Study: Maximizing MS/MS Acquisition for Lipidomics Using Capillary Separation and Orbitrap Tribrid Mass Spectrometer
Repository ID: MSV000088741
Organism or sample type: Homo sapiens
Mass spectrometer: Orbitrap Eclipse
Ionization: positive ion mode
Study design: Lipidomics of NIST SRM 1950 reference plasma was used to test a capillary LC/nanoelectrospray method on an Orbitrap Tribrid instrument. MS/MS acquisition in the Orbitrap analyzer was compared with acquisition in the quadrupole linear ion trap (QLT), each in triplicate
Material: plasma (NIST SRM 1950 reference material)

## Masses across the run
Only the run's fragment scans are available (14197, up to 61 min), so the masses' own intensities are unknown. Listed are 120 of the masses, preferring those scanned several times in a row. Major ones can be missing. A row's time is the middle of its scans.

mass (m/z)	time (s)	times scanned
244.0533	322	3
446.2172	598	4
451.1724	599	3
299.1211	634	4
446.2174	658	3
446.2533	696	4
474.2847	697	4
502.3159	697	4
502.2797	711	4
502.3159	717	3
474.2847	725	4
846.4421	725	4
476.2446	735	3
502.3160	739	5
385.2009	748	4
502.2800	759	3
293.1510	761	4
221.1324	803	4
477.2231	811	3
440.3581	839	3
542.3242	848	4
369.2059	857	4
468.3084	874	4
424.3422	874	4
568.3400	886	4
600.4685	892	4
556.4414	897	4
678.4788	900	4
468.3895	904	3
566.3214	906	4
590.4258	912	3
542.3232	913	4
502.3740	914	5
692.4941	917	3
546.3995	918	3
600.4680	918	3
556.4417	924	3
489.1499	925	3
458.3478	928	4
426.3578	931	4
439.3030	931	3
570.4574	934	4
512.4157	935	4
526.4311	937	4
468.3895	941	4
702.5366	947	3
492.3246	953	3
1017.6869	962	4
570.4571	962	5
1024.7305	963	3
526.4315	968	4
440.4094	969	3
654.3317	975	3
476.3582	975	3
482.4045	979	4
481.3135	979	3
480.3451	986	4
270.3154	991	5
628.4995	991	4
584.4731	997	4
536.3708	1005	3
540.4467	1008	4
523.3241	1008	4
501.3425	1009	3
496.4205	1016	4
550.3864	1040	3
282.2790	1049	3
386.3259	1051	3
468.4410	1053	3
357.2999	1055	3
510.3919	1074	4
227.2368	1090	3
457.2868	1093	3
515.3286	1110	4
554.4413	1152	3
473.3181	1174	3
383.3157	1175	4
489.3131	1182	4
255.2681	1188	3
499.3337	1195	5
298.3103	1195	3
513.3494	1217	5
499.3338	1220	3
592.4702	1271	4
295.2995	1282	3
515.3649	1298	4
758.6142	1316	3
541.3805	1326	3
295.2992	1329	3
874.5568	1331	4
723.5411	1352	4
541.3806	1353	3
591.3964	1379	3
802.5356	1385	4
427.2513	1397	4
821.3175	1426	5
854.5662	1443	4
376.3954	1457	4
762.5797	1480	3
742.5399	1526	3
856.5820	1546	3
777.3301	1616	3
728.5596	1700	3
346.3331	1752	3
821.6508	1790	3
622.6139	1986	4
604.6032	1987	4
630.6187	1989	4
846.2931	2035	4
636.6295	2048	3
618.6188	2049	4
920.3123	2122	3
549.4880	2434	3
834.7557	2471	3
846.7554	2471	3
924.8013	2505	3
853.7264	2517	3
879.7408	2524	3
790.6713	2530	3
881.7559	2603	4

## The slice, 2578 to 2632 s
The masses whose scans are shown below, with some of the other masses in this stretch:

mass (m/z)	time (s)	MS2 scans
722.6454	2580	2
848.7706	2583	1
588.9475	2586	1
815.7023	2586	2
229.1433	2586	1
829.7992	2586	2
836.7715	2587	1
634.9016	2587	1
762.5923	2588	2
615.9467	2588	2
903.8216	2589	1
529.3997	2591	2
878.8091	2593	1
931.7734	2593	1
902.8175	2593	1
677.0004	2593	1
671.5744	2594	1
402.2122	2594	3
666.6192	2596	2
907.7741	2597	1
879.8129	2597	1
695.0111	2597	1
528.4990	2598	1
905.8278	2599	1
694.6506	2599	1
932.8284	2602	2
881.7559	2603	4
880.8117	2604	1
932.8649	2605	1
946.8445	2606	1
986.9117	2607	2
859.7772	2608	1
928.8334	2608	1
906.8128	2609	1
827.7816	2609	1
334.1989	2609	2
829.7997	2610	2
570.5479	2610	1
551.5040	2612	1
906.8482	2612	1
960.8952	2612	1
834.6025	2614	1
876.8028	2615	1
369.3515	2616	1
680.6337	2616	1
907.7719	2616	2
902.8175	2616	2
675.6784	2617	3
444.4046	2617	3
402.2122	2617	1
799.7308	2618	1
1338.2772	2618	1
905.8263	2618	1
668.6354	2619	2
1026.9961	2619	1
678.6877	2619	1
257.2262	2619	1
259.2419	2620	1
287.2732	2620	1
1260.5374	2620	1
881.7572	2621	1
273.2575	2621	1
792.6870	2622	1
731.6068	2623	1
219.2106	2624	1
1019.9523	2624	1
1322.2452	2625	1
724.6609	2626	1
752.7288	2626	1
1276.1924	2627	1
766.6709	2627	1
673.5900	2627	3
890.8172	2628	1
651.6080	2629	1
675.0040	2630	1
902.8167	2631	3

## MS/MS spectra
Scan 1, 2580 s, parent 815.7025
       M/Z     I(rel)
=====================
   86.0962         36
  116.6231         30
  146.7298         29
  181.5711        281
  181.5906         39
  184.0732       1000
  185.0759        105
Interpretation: Likely formula C47H95N2O6P ([M+H]+, ion C47H96N2O6P+). Estimated probability 0.81. Likely class: Sphingolipids.

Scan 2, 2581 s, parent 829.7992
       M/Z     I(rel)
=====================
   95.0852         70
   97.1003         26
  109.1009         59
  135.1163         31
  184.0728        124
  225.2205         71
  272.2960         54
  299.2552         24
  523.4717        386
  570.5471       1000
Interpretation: By mass alone: 109.1009 C8H13+, 95.0852 C7H11+. Formula: undetermined. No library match.

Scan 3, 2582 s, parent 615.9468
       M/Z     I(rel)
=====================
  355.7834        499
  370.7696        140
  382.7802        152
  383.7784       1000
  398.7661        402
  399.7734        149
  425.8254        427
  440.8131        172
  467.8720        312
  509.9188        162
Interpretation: Likely inorganic or metal-containing ion. Estimated probability 0.80.

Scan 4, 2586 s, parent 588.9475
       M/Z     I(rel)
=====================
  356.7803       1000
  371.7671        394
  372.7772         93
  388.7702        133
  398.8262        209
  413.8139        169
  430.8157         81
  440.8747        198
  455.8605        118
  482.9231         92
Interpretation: Likely inorganic or metal-containing ion. Estimated probability 0.80.

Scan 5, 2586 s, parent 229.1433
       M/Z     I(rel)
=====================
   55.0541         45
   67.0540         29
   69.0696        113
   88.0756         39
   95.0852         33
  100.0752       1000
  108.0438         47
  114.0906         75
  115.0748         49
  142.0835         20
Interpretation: By mass alone: 69.0696 C5H9+. Formula: undetermined. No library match.

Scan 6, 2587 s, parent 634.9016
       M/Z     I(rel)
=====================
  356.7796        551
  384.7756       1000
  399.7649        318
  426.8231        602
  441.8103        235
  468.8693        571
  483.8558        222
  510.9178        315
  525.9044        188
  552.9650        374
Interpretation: Likely inorganic or metal-containing ion. Estimated probability 0.80.

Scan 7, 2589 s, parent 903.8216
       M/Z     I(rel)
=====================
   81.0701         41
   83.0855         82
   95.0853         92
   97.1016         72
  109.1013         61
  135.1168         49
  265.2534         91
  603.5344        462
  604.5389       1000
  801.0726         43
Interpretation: Best ion formula, uncertain: C57H108NO6+.

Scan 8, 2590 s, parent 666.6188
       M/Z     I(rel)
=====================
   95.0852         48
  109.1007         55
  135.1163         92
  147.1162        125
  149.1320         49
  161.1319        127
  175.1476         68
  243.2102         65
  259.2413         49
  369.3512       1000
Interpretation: Fragments: 369.3512 C27H45+, 161.1319 C12H17+. cholesteryl ester; CE 18:2; C45H76O2; [M+NH4]+. The chain is known only by its carbons and double bonds.

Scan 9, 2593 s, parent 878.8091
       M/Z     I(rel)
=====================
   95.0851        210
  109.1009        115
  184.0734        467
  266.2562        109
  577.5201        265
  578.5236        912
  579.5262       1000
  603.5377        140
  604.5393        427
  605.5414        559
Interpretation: By mass alone: 109.1009 C8H13+, 95.0851 C7H11+. Formula: undetermined. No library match.

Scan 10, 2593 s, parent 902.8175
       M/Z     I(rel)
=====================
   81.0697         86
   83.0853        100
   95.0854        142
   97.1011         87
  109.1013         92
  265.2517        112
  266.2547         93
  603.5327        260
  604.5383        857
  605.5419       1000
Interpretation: Assigned product ions: 603.5327 C39H71O4+, 95.0854 C7H11+. triacylglycerol; TG 54:3; C57H104O6; [M+NH4]+.

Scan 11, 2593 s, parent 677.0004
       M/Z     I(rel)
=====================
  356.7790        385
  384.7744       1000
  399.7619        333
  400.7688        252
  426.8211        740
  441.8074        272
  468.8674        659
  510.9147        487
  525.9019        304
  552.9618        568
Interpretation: Likely inorganic or metal-containing ion. Estimated probability 0.80.

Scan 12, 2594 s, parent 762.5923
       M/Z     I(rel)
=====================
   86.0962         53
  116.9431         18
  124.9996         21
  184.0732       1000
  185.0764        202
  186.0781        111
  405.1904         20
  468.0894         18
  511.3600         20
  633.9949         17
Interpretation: Probably PC 34:1, C42H82NO8P, as [M+H]+. The selected precursor is its M+2 isotope peak. Estimated probability 0.75.

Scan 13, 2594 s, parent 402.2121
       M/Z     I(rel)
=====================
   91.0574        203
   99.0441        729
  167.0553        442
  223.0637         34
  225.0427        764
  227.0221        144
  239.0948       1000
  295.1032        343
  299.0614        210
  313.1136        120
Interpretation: Likely siloxane background ion. Estimated probability 0.95.

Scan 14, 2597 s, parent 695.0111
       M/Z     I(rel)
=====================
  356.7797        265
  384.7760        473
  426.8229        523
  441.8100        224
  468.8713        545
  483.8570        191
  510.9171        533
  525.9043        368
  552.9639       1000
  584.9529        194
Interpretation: Likely inorganic or metal-containing ion. Estimated probability 0.80.

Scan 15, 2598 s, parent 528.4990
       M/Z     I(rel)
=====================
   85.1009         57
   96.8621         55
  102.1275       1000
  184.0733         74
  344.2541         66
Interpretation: Assigned ions: 102.1275 C6H16N+, 85.1009 C6H13+. Best ion formula, uncertain: C32H66NO4+. Estimated probability 0.53.

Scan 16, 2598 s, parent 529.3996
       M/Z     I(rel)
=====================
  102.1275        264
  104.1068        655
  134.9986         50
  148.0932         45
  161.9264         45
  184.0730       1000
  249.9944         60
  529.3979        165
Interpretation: By mass alone: 104.1068 C5H14NO+, 102.1275 C6H16N+. Formula: undetermined. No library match.

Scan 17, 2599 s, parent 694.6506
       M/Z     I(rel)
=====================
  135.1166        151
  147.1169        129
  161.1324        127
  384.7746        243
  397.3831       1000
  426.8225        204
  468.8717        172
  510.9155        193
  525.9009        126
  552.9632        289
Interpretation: Fragments: 397.3831 C29H49+, 161.1324 C12H17+, 147.1169 C11H15+, 135.1166 C10H15+. Likely formula C47H80O2 ([M+NH4]+, ion C47H84NO2+). Estimated probability 0.95. Likely class: Steroids and steroid derivatives.
Ranked candidates for C47H80O2 [M+NH4]+:
CCC=CCC=CCC=CCCCCCCCC(=O)OC1CCC2(C)C(CCC3C2CCC2(C)C(C(C)CCC(CC)C(C)C)CCC32)C1 (46%)
CCCCCCCCCC=CC=CCCCCCC(=O)OC1CCC2(C)C(=CCC3C2CCC2(C)C(C(C)CCC(C)C(C)C)CCC32)C1 (3%)
other (51%)

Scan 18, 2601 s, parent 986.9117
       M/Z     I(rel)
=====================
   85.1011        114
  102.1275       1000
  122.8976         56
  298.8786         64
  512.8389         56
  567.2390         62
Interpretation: Composition C63H120NO6+; not identified further. Estimated probability 0.95.

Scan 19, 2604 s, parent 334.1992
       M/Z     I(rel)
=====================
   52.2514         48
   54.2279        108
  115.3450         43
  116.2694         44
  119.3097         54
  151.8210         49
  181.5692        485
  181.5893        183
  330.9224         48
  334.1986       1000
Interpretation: Best ion formula, uncertain: C17H29NNaO4+. This ion alone may not settle the call.

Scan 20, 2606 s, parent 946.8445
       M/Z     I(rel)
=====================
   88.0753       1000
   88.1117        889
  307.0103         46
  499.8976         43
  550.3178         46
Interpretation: By mass alone: 88.1117 C5H14N+, 88.0753 C4H10NO+. Formula: undetermined. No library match.

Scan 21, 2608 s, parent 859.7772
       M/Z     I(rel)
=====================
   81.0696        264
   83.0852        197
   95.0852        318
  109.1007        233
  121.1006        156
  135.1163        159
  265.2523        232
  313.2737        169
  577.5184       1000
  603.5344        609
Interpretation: Fragments: 603.5344 C39H71O4+, 577.5184 C37H69O4+. Likely formula C55H102O6 ([M+H]+, ion C55H103O6+). Estimated probability 0.99. Likely class: Glycerolipids.

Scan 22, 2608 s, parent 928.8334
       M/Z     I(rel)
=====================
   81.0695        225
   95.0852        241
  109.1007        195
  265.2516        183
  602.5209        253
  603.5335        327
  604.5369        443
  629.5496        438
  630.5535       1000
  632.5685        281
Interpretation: Fragment formulas: 629.5496 C41H73O4+, 603.5335 C39H71O4+. triacylglycerol; TG 56:4; C59H106O6; [M+NH4]+. Only the total of carbons and double bonds is known.

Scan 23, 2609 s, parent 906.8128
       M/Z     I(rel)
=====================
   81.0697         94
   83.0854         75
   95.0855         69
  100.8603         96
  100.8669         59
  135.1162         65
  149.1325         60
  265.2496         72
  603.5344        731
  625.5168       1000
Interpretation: By mass alone: 149.1325 C11H17+, 135.1162 C10H15+, 95.0855 C7H11+, 83.0854 C6H11+, 81.0697 C6H9+. Formula: undetermined. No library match.

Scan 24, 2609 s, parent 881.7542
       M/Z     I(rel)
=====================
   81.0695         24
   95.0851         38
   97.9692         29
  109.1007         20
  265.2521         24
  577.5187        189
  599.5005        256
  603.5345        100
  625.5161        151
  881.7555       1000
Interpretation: Appears at about the same time as scan 21, and the two masses fit one molecule, C55H102O6, as [M+H]+ there and [M+Na]+ here. The ion is then C55H102NaO6+.

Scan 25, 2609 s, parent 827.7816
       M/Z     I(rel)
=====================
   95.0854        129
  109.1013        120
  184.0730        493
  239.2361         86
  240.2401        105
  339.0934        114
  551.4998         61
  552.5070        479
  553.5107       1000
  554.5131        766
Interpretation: By mass alone: 109.1013 C8H13+, 95.0854 C7H11+. Formula: undetermined. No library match.

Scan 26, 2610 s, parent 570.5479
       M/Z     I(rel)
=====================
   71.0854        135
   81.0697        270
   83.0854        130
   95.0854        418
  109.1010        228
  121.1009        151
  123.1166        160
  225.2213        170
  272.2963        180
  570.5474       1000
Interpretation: By mass alone: 123.1166 C9H15+, 121.1009 C9H13+, 109.1010 C8H13+, 95.0854 C7H11+, 81.0697 C6H9+. Tentative formulas, best first: C35H72NO4+, score 0.36. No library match.

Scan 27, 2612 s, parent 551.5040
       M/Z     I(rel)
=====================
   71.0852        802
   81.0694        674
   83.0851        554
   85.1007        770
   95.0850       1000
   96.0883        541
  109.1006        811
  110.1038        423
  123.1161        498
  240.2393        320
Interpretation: Peaks explained: 109.1006 C8H13+, 95.0850 C7H11+. Composition C35H67O4+; not identified further. Estimated probability 1.00. Likely class: Glycerolipids.

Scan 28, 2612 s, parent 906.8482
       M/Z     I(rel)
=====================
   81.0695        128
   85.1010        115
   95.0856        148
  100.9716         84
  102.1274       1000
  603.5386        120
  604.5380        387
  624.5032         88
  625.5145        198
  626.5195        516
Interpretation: Assigned product ions: 95.0856 C7H11+, 85.1010 C6H13+, 81.0695 C6H9+. Best ion formula, uncertain: C57H112NO6+. Estimated probability 0.79.

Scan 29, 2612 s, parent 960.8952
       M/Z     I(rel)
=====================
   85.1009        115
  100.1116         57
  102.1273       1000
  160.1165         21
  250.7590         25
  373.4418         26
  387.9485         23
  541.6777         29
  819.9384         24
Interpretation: Best ion formula, uncertain: C61H118NO6+. Estimated probability 0.80.

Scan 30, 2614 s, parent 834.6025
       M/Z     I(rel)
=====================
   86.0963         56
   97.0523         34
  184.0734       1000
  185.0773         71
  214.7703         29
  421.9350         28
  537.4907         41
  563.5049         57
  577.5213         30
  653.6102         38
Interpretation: Peaks explained: 184.0734 C5H15NO4P+, 86.0963 C5H12N+. Lipid: PC 40:6 (C48H84NO8P, [M+H]+).

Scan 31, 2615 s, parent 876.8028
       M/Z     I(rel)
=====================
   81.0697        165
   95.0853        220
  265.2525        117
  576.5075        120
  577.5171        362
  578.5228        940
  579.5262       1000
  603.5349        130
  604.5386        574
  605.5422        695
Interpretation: Peaks explained: 603.5349 C39H71O4+, 577.5171 C37H69O4+, 95.0853 C7H11+, 81.0697 C6H9+. Lipid: TG 52:2 (C55H102O6, [M+NH4]+).

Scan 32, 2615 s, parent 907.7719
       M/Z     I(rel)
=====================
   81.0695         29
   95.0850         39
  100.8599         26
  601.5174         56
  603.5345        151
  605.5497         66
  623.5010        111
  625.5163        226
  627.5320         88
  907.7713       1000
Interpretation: Assigned product ions: 623.5010 C39H68NaO4+, 603.5345 C39H71O4+. Likely formula C57H104O6 ([M+Na]+, ion C57H104NaO6+). Estimated probability 0.94. Likely class: Glycerolipids.

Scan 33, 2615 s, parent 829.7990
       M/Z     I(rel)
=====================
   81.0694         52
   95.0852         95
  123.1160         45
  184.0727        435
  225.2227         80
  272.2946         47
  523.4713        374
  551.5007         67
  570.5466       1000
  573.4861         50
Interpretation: By mass alone: 95.0852 C7H11+, 81.0694 C6H9+. Formula: undetermined. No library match.

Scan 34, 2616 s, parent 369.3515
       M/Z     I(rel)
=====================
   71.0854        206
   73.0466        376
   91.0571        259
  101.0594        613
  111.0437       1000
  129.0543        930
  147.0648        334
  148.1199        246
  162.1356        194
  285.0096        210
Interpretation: Composition C27H45+; not identified further. May be an in-source fragment. Much of the strong signal is not assigned to this ion.

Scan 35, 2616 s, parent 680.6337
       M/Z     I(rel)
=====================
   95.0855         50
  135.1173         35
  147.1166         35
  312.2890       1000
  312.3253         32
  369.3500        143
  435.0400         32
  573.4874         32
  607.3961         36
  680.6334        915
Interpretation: Fragment formulas: 369.3500 C27H45+, 312.2890 C19H38NO2+, 95.0855 C7H11+. The ion is best explained as C46H82NO2+.

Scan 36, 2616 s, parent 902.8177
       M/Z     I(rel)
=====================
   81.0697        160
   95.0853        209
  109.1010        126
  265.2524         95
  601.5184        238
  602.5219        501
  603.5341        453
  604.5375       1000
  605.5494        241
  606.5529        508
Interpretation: Elutes with scan 32, and together they fit one molecule, C57H104O6, as [M+Na]+ there and [M+NH4]+ here. Assigned ions: 605.5494 C39H73O4+, 603.5341 C39H71O4+. [M+NH4]+ of TG 54:3, C57H104O6 (rule-based lipid annotation). Sum composition; the individual chains are not resolved.

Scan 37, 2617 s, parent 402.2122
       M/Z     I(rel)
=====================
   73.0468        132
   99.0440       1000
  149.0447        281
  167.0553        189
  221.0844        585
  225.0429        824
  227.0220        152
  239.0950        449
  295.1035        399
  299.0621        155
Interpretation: Likely siloxane background ion. Estimated probability 0.95.

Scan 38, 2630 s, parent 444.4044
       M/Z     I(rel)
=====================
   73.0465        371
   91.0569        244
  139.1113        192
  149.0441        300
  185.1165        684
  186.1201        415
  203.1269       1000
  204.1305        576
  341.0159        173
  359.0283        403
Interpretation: Fragments: 203.1269 C10H19O4+, 185.1165 C10H17O3+, 139.1113 C9H15O+. Likely formula C26H50O4 ([M+NH4]+, ion C26H54NO4+). Much of the strong signal is not assigned to this ion.

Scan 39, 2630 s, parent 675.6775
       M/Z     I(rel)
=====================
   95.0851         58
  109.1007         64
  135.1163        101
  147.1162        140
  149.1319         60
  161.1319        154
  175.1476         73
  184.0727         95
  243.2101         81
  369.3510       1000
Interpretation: By mass alone: 161.1319 C12H17+, 149.1319 C11H17+, 147.1162 C11H15+, 135.1163 C10H15+, 109.1007 C8H13+. Tentative formulas, best first: C44H87N2O2+, score 0.31. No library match.

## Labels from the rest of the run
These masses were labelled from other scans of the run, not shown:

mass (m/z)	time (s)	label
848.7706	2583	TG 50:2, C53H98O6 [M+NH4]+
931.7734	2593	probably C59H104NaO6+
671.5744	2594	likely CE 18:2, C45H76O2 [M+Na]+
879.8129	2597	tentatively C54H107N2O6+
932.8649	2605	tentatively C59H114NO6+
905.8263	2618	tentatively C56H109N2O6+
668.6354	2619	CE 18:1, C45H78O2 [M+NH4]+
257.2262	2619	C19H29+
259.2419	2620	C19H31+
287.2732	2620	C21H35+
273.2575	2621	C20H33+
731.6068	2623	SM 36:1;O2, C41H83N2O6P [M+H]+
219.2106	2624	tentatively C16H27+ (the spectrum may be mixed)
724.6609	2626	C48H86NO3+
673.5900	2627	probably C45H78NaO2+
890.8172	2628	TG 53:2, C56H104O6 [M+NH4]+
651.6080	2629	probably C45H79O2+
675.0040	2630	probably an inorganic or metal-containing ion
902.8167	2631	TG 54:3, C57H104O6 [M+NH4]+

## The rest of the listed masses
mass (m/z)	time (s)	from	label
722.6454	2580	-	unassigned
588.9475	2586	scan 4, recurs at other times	probably an inorganic or metal-containing ion (perhaps background, or a peak's tail)
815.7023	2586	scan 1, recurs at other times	probably C47H95N2O6P [M+H]+ (perhaps background, or a peak's tail)
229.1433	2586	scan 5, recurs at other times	unassigned (perhaps background, or a peak's tail)
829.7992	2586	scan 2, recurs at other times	unassigned (perhaps background, or a peak's tail)
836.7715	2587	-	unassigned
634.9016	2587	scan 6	probably an inorganic or metal-containing ion
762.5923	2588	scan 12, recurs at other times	perhaps an isotope peak of C42H83NO8P+ (perhaps background, or a peak's tail)
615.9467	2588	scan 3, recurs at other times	probably an inorganic or metal-containing ion (perhaps background, or a peak's tail)
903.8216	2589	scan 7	perhaps an isotope peak of C57H108NO6+
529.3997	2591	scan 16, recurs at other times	unassigned (perhaps background, or a peak's tail)
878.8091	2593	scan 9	unassigned
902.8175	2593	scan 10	TG 54:3, C57H104O6 [M+NH4]+
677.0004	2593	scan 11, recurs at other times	probably an inorganic or metal-containing ion (perhaps background, or a peak's tail)
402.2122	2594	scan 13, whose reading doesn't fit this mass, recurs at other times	unassigned (perhaps background, or a peak's tail)
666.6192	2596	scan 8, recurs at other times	CE 18:2, C45H76O2 [M+NH4]+ (perhaps background, or a peak's tail)
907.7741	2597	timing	probably [M+Na]+ of the molecule that gives 902.8175 (TG 54:3)
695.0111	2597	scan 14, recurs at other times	probably an inorganic or metal-containing ion (perhaps background, or a peak's tail)
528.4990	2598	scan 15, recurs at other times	tentatively C32H66NO4+ (perhaps background, or a peak's tail)
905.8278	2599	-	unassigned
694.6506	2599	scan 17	probably C47H80O2 [M+NH4]+
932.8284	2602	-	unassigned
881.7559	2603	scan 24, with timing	probably [M+Na]+ of the molecule that gives 859.7772 (C55H102O6)
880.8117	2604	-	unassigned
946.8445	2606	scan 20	unassigned
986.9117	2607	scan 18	C63H120NO6+
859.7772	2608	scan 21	probably C55H102O6 [M+H]+
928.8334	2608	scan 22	TG 56:4, C59H106O6 [M+NH4]+
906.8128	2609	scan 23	unassigned
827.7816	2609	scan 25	unassigned
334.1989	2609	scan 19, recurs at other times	tentatively C17H29NNaO4+ (perhaps background, or a peak's tail)
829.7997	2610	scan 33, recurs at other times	unassigned (perhaps background, or a peak's tail)
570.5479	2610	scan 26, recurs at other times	unassigned (perhaps background, or a peak's tail)
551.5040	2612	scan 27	C35H67O4+
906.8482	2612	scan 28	tentatively C57H112NO6+
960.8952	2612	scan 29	tentatively C61H118NO6+
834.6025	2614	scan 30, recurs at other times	PC 40:6, C48H84NO8P [M+H]+ (perhaps background, or a peak's tail)
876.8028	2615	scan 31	TG 52:2, C55H102O6 [M+NH4]+
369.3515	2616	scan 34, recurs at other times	probably C27H45+ (the spectrum may be mixed) (perhaps background, or a peak's tail)
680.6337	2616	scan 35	C46H82NO2+
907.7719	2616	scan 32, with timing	probably [M+Na]+ of the molecule that gives 902.8175 (TG 54:3)
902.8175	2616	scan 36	TG 54:3, C57H104O6 [M+NH4]+
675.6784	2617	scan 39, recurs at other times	unassigned (perhaps background, or a peak's tail)
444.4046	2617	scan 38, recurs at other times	probably C26H50O4 [M+NH4]+ (the spectrum may be mixed) (perhaps background, or a peak's tail)
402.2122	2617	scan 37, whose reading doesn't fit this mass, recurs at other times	unassigned (perhaps background, or a peak's tail)
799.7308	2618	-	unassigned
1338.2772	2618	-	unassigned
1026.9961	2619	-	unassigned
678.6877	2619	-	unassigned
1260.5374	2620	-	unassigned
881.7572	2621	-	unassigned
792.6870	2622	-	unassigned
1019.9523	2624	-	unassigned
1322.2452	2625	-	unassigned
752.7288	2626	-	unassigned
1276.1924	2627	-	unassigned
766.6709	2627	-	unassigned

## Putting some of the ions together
- At 2593 s, 2 masses probably come from one molecule, TG 54:3 (C57H104O6): 902.8175 [M+NH4]+ and 907.7741 [M+Na]+.
- At 2608 s, 2 masses probably come from one molecule, C55H102O6: 859.7772 [M+H]+ and 881.7559 [M+Na]+.
- At 2616 s, 2 masses probably come from one molecule, TG 54:3 (C57H104O6): 902.8175 [M+NH4]+ and 907.7719 [M+Na]+.